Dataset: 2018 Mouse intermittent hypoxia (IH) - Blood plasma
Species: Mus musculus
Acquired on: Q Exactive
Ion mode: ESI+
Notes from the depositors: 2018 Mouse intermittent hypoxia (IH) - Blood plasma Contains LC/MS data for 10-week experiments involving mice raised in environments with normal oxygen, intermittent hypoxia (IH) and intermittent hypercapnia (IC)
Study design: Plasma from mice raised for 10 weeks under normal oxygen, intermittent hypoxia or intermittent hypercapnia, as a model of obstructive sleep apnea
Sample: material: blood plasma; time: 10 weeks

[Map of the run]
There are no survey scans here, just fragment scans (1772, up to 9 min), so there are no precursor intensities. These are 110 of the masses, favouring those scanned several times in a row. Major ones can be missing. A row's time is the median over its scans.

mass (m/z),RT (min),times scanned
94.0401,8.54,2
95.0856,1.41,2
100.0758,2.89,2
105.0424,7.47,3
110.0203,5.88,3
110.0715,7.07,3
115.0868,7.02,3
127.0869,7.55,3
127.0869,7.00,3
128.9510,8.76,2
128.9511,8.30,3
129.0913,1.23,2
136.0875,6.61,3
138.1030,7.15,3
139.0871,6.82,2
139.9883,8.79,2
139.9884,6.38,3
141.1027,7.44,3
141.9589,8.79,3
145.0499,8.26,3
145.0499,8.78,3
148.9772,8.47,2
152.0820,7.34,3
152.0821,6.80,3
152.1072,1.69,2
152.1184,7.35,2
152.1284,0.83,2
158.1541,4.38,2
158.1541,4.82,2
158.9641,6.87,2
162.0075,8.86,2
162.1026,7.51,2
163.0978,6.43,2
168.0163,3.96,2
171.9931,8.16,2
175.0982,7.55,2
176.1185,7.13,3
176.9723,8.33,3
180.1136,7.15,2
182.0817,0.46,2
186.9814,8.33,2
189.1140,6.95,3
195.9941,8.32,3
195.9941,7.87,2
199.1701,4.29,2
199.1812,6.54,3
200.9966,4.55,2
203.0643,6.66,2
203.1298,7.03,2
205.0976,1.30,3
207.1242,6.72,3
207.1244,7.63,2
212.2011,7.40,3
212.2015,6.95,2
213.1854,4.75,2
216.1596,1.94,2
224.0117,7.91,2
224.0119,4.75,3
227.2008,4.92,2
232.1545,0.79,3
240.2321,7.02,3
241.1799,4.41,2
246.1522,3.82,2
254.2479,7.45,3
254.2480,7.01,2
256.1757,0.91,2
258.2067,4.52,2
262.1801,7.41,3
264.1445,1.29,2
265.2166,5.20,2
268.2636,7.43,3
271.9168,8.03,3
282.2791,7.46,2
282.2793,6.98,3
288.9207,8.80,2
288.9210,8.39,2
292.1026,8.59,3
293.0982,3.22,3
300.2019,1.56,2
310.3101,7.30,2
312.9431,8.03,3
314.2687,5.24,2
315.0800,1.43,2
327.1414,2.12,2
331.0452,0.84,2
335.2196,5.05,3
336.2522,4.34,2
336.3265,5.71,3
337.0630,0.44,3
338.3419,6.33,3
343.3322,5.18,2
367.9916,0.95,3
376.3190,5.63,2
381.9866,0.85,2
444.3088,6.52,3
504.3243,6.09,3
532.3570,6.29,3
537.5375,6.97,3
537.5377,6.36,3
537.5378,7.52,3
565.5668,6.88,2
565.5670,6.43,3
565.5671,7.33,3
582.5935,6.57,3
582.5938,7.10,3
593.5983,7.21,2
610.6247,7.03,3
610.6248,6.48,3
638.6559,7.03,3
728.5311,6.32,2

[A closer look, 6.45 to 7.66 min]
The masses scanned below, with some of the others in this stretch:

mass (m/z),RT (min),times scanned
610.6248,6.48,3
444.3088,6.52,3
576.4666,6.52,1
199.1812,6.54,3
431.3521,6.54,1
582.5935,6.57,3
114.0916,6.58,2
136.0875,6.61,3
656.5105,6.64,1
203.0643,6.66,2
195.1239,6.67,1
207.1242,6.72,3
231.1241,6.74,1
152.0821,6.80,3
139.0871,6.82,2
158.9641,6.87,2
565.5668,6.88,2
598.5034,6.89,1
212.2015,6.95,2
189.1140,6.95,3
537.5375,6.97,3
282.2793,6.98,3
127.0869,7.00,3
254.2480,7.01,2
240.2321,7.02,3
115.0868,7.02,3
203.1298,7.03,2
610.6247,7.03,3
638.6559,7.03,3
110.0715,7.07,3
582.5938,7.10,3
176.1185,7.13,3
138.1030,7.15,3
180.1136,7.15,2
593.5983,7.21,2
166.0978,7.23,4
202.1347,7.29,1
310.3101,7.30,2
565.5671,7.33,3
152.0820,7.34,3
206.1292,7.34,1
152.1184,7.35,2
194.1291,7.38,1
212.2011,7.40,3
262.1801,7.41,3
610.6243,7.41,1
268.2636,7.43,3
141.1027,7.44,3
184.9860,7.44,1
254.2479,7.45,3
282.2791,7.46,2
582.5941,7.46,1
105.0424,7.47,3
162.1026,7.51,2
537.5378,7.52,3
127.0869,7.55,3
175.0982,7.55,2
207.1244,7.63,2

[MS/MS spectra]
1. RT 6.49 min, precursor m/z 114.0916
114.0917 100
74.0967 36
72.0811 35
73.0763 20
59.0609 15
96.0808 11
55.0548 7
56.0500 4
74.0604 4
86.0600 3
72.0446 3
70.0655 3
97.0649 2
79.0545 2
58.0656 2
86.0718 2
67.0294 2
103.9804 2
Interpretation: The ion is C6H12NO+.
Fragment ions:
- 55.0548 C4H7+
- 56.0500 C3H6N+
- 58.0656 C3H8N+
- 70.0655 C4H8N+
- 72.0446 C3H6NO+
- 72.0811 C4H10N+
- 74.0604 C3H8NO+
- 79.0545 C6H7+
- 86.0600 C4H8NO+
- 96.0808 C6H10N+
- 97.0649 C6H9O+
- 114.0917 C6H12NO+ precursor

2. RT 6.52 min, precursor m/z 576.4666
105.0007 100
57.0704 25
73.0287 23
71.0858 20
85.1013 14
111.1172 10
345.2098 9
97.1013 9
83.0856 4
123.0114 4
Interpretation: C32H66NO5S+; most likely C32H62O5S as [M+NH4]+. No structure assigned. Class: Carboxylic acids and derivatives.
Fragment ions:
- 57.0704 C4H9+
- 71.0858 C5H11+
- 73.0287 C3H5O2+
- 83.0856 C6H11+
- 85.1013 C6H13+
- 97.1013 C7H13+
- 105.0007 C3H5O2S+
- 111.1172 C8H15+
- 123.0114 C3H7O3S+
Candidates for C32H62O5S [M+NH4]+, with the chance of each:
- CCCCCCCCCCCCCCOC(=O)CCS(=O)CCC(=O)OCCCCCCCCCCCC (in silico), p=0.20
- none of these, p=0.80

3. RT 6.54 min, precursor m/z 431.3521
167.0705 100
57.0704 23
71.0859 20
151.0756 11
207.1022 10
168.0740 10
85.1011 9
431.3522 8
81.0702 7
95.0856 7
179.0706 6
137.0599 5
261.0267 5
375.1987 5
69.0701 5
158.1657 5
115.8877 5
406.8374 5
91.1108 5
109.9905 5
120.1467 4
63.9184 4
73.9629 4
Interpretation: Tentative composition C28H47O3+.
Fragment ions:
- 57.0704 C4H9+
- 69.0701 C5H9+
- 71.0859 C5H11+
- 81.0702 C6H9+
- 85.1011 C6H13+
- 95.0856 C7H11+
- 137.0599 C8H9O2+
- 151.0756 C9H11O2+
- 167.0705 C9H11O3+
- 179.0706 C10H11O3+
- 207.1022 C12H15O3+
- 431.3522 C28H47O3+ precursor

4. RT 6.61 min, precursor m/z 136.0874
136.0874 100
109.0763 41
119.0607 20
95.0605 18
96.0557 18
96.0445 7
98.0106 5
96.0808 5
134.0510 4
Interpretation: The ion is C7H10N3+.
Fragment ions:
- 95.0605 C5H7N2+
- 96.0557 C4H6N3+
- 96.0808 C6H10N+
- 109.0763 C6H9N2+
- 119.0607 C7H7N2+
- 136.0874 C7H10N3+ precursor

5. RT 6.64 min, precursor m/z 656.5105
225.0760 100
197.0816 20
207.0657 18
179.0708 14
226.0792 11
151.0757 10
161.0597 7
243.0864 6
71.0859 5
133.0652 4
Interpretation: C37H70NO8+; most likely C37H66O8 as [M+NH4]+. No structure assigned.
Fragment ions:
- 71.0859 C5H11+
- 133.0652 C9H9O+
- 151.0757 C9H11O2+
- 161.0597 C10H9O2+
- 179.0708 C10H11O3+
- 197.0816 C10H13O4+
- 207.0657 C11H11O4+
- 225.0760 C11H13O5+
- 243.0864 C11H15O6+

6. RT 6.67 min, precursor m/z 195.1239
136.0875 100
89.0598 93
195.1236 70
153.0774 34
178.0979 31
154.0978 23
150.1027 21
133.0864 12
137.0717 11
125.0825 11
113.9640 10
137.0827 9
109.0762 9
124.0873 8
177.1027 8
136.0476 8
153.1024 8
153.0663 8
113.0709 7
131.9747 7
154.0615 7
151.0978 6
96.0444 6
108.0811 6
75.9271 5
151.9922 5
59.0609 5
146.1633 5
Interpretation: Tentative composition C9H15N4O+. Another ion of the same compound would help confirm this.
Fragment ions:
- 59.0609 C2H7N2+
- 96.0444 C5H6NO+
- 108.0811 C7H10N+
- 109.0762 C6H9N2+
- 113.0709 C5H9N2O+
- 124.0873 C6H10N3+
- 125.0825 C5H9N4+
- 136.0875 C7H10N3+
- 137.0717 C7H9N2O+
- 137.0827 C6H9N4+
- 150.1027 C8H12N3+
- 151.0978 C7H11N4+
- 153.0774 C6H9N4O+
- 153.1024 C8H13N2O+
- 154.0978 C7H12N3O+
- 178.0979 C9H12N3O+
- 195.1236 C9H15N4O+ precursor

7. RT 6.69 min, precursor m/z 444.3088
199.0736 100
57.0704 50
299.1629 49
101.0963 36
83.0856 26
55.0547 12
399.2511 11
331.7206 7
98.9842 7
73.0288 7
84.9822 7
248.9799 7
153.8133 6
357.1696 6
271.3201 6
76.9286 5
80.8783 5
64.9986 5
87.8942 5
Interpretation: C20H47NO7P+; most likely C20H43O7P as [M+NH4]+. No structure assigned.
Fragment ions:
- 55.0547 C4H7+
- 57.0704 C4H9+
- 73.0288 C3H5O2+
- 83.0856 C6H11+
- 98.9842 H4O4P+
- 101.0963 C6H13O+
- 199.0736 C6H16O5P+
- 299.1629 C12H28O6P+
- 399.2511 C18H40O7P+

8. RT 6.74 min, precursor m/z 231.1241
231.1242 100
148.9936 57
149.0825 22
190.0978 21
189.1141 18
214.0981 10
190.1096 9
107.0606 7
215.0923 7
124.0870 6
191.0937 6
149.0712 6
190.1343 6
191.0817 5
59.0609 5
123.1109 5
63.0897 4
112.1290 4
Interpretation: Tentative composition C12H15N4O+. The call may need more than this one scan.
Fragment ions:
- 59.0609 C2H7N2+
- 107.0606 C6H7N2+
- 124.0870 C6H10N3+
- 149.0712 C8H9N2O+
- 149.0825 C7H9N4+
- 189.1141 C10H13N4+
- 190.0978 C10H12N3O+
- 190.1096 C11H14N2O+•
- 191.0937 C9H11N4O+
- 214.0981 C12H12N3O+
- 215.0923 C11H11N4O+
- 231.1242 C12H15N4O+ precursor

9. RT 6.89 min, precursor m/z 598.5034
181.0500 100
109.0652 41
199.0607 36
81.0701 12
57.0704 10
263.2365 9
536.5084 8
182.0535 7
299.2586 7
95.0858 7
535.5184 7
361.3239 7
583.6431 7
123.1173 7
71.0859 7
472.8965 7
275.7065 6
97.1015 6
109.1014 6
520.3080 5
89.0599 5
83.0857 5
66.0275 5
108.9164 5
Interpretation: By mass alone: 123.1173 C9H15+, 109.1014 C8H13+, 109.0652 C7H9O+, 97.1015 C7H13+, 95.0858 C7H11+, 89.0599 C4H9O2+, 81.0701 C6H9+, 71.0859 C5H11+, 57.0704 C4H9+.

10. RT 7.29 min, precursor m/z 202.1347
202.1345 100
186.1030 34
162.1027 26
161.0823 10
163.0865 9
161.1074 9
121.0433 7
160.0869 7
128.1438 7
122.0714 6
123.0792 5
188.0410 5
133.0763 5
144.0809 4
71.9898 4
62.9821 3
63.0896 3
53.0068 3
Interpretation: Losses from the precursor: C3H6 to 160.0869. By mass alone: 162.1027 C9H12N3+, 161.1074 C10H13N2+, 160.0869 C9H10N3+, 144.0809 C10H10N+, 133.0763 C8H9N2+, 128.1438 C8H18N+, 122.0714 C6H8N3+.

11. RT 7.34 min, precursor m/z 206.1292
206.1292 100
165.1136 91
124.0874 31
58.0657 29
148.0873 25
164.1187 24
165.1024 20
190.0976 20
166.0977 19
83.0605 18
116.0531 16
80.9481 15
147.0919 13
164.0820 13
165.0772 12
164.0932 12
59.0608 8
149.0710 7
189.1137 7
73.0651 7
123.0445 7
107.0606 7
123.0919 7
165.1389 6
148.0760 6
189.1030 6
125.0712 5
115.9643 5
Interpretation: Tentative composition C11H16N3O+.
Fragment ions:
- 58.0657 C3H8N+
- 59.0608 C2H7N2+
- 73.0651 C4H9O+
- 83.0605 C4H7N2+
- 107.0606 C6H7N2+
- 123.0919 C7H11N2+
- 124.0874 C6H10N3+
- 125.0712 C6H9N2O+
- 147.0919 C9H11N2+
- 148.0760 C9H10NO+
- 148.0873 C8H10N3+
- 149.0710 C8H9N2O+
- 164.0820 C8H10N3O+
- 164.1187 C9H14N3+
- 165.1024 C9H13N2O+
- 166.0977 C8H12N3O+
- 189.1030 C11H13N2O+
- 190.0976 C10H12N3O+
- 206.1292 C11H16N3O+ precursor

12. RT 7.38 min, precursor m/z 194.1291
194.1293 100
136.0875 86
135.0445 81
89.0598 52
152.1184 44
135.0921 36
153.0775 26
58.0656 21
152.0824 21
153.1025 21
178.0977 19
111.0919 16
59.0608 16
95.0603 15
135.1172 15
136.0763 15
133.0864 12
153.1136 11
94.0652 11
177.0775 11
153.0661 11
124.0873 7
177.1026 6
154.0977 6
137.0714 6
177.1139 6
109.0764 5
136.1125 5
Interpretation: Tentative composition C10H16N3O+.
Fragment ions:
- 58.0656 C3H8N+
- 59.0608 C2H7N2+
- 94.0652 C6H8N+
- 95.0603 C5H7N2+
- 109.0764 C6H9N2+
- 111.0919 C6H11N2+
- 124.0873 C6H10N3+
- 135.0921 C8H11N2+
- 136.0763 C8H10NO+
- 136.0875 C7H10N3+
- 136.1125 C9H14N+
- 137.0714 C7H9N2O+
- 152.0824 C7H10N3O+
- 152.1184 C8H14N3+
- 153.1025 C8H13N2O+
- 154.0977 C7H12N3O+
- 177.1026 C10H13N2O+
- 178.0977 C9H12N3O+
- 194.1293 C10H16N3O+ precursor

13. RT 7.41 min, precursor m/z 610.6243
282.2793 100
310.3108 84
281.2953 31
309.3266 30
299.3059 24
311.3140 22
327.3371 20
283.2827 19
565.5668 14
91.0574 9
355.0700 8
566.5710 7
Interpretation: Tentative composition C38H80N3O2+. Another ion of the same compound would help confirm this.
Fragment ions:
- 281.2953 C18H37N2+
- 282.2793 C18H36NO+
- 299.3059 C18H39N2O+
- 309.3266 C20H41N2+
- 310.3108 C20H40NO+
- 327.3371 C20H43N2O+
- 565.5668 C36H73N2O2+

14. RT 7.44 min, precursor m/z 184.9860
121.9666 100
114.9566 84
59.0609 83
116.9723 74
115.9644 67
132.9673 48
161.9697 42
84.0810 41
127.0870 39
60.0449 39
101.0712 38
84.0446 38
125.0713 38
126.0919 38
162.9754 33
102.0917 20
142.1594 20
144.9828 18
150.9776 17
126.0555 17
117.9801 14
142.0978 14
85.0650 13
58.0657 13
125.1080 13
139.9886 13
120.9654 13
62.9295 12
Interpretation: No annotation.

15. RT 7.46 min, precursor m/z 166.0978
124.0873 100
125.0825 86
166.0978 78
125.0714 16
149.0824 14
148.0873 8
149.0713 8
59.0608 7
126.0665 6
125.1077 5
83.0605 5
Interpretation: C8H12N3O+; most likely C8H11N3O as [M+H]+. No structure assigned.
Fragment ions:
- 59.0608 C2H7N2+
- 83.0605 C4H7N2+
- 124.0873 C6H10N3+
- 125.0714 C6H9N2O+
- 126.0665 C5H8N3O+
- 148.0873 C8H10N3+
- 149.0713 C8H9N2O+
- 166.0978 C8H12N3O+ precursor
Candidates for C8H11N3O [M+H]+, with the chance of each:
- N-(2,5-dimethylpyrimidin-4-yl)acetamide, CC(=O)Nc1nc(C)ncc1C (in silico), p=0.09
- CC(=O)Nc1cnc(C)nc1C (in silico), p=0.04
- CC(=O)Nc1nc(C)cnc1C (in silico), p=0.04
- none of these, p=0.83

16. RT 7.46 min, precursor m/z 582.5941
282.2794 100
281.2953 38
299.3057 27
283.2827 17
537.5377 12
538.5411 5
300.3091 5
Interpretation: Likely N-[2-(hexadecanoylamino)ethyl]octadecanamide, CCCCCCCCCCCCCCCCCC(=O)NCCNC(=O)CCCCCCCCCCCCCCC or a close isomer (C36H72N2O2, [M+NH4]+).
Fragment ions:
- 281.2953 C18H37N2+
- 282.2794 C18H36NO+
- 299.3057 C18H39N2O+
- 537.5377 C34H69N2O2+

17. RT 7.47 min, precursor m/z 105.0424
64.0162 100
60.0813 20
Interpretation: Tentative composition C4H6N2Na+. A better scan would help confirm this.
Fragment ions:
- 64.0162 C2H3NNa+

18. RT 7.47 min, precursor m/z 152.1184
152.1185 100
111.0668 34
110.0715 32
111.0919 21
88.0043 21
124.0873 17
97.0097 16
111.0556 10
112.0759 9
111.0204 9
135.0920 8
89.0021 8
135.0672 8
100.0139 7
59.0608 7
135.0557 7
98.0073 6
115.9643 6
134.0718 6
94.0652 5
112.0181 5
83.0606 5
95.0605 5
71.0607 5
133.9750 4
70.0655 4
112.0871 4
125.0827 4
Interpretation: Tentative composition C8H14N3+.

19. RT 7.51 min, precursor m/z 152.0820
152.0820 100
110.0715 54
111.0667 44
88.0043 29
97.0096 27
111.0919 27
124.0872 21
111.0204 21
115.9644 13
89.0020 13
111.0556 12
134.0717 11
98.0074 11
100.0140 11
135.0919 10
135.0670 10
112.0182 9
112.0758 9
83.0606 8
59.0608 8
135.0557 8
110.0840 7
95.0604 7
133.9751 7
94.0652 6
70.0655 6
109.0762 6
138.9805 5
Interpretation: C7H10N3O+; most likely C7H9N3O as [M+H]+. No structure assigned.

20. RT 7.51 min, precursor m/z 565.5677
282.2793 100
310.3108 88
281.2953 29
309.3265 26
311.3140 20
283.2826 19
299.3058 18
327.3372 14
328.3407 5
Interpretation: Likely N-[2-(hexadecanoylamino)ethyl]octadecanamide, CCCCCCCCCCCCCCCCCC(=O)NCCNC(=O)CCCCCCCCCCCCCCC or a close isomer (C36H72N2O2, [M+H]+).
Fragment ions:
- 281.2953 C18H37N2+
- 282.2793 C18H36NO+
- 299.3058 C18H39N2O+
- 309.3265 C20H41N2+
- 310.3108 C20H40NO+
- 327.3372 C20H43N2O+

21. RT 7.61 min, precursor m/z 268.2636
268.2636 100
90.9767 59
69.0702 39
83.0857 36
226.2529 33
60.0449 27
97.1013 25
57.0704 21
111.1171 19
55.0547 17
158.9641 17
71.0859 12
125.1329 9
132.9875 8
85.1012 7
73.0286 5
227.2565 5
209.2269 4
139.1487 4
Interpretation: Tentative composition C17H34NO+.
Fragment ions:
- 55.0547 C4H7+
- 57.0704 C4H9+
- 60.0449 C2H6NO+
- 69.0702 C5H9+
- 71.0859 C5H11+
- 83.0857 C6H11+
- 85.1012 C6H13+
- 97.1013 C7H13+
- 111.1171 C8H15+
- 125.1329 C9H17+
- 139.1487 C10H19+
- 209.2269 C15H29+
- 226.2529 C15H32N+
- 268.2636 C17H34NO+ precursor
Candidates for C17H33NO [M+H]+, with the chance of each:
- N-[(E)-pentadec-2-enyl]acetamide, CCCCCCCCCCCCC=CCNC(C)=O, p=0.37
- none of these, p=0.63

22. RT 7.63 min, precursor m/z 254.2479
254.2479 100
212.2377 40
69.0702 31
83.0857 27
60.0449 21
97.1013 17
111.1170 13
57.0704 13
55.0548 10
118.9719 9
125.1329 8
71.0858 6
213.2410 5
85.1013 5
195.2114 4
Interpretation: C16H32NO+; most likely C16H31NO as [M+H]+. No structure assigned.
Fragment ions:
- 55.0548 C4H7+
- 57.0704 C4H9+
- 60.0449 C2H6NO+
- 69.0702 C5H9+
- 71.0858 C5H11+
- 83.0857 C6H11+
- 85.1013 C6H13+
- 97.1013 C7H13+
- 111.1170 C8H15+
- 125.1329 C9H17+
- 195.2114 C14H27+
- 212.2377 C14H30N+
- 254.2479 C16H32NO+ precursor

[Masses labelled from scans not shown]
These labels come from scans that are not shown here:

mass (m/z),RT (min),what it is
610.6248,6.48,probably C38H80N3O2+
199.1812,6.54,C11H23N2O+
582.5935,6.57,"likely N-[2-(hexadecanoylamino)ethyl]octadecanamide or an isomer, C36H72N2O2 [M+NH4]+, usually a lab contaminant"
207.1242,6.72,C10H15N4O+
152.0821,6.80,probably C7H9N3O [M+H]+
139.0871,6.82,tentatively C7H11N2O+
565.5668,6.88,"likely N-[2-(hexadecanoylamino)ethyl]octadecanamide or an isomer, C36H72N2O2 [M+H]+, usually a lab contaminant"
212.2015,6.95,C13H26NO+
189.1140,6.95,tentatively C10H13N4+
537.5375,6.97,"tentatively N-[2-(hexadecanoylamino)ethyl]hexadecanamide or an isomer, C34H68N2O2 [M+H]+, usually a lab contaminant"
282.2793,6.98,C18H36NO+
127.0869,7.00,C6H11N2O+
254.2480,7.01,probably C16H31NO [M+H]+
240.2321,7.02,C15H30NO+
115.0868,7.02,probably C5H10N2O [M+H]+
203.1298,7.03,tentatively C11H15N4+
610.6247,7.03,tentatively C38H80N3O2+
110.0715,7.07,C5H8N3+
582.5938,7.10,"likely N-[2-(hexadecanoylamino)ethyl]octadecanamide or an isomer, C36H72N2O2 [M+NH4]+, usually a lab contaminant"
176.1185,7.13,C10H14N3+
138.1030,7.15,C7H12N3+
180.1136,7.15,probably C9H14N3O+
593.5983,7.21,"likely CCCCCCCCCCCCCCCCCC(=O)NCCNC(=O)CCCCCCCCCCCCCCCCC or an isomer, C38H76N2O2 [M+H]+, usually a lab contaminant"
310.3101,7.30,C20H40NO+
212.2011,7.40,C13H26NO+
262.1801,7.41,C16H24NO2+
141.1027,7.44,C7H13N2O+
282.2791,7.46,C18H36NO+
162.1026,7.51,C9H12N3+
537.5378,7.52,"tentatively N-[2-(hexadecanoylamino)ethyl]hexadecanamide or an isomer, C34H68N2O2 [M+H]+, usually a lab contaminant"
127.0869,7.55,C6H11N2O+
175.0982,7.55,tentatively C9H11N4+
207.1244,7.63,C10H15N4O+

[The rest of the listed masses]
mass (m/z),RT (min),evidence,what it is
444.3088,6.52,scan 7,probably C20H43O7P [M+NH4]+
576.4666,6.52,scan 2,probably C32H62O5S [M+NH4]+
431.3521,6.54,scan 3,tentatively C28H47O3+
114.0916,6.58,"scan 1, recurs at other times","C6H12NO+ (perhaps background, or a peak's tail)"
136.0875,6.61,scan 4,C7H10N3+
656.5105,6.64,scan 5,probably C37H66O8 [M+NH4]+
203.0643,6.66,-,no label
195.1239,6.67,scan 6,tentatively C9H15N4O+
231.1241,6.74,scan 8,tentatively C12H15N4O+
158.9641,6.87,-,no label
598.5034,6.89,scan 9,no label
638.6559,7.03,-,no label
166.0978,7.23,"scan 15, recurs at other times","probably C8H11N3O [M+H]+ (perhaps background, or a peak's tail)"
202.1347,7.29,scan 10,no label
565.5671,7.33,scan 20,"likely N-[2-(hexadecanoylamino)ethyl]octadecanamide or an isomer, C36H72N2O2 [M+H]+, usually a lab contaminant"
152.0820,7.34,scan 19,probably C7H9N3O [M+H]+
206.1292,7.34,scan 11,tentatively C11H16N3O+
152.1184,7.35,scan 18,tentatively C8H14N3+
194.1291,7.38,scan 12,tentatively C10H16N3O+
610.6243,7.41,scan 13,tentatively C38H80N3O2+
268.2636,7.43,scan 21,tentatively C17H34NO+
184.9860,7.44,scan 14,no label
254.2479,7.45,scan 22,probably C16H31NO [M+H]+
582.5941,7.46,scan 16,"likely N-[2-(hexadecanoylamino)ethyl]octadecanamide or an isomer, C36H72N2O2 [M+NH4]+, usually a lab contaminant"
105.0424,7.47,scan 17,tentatively C4H6N2Na+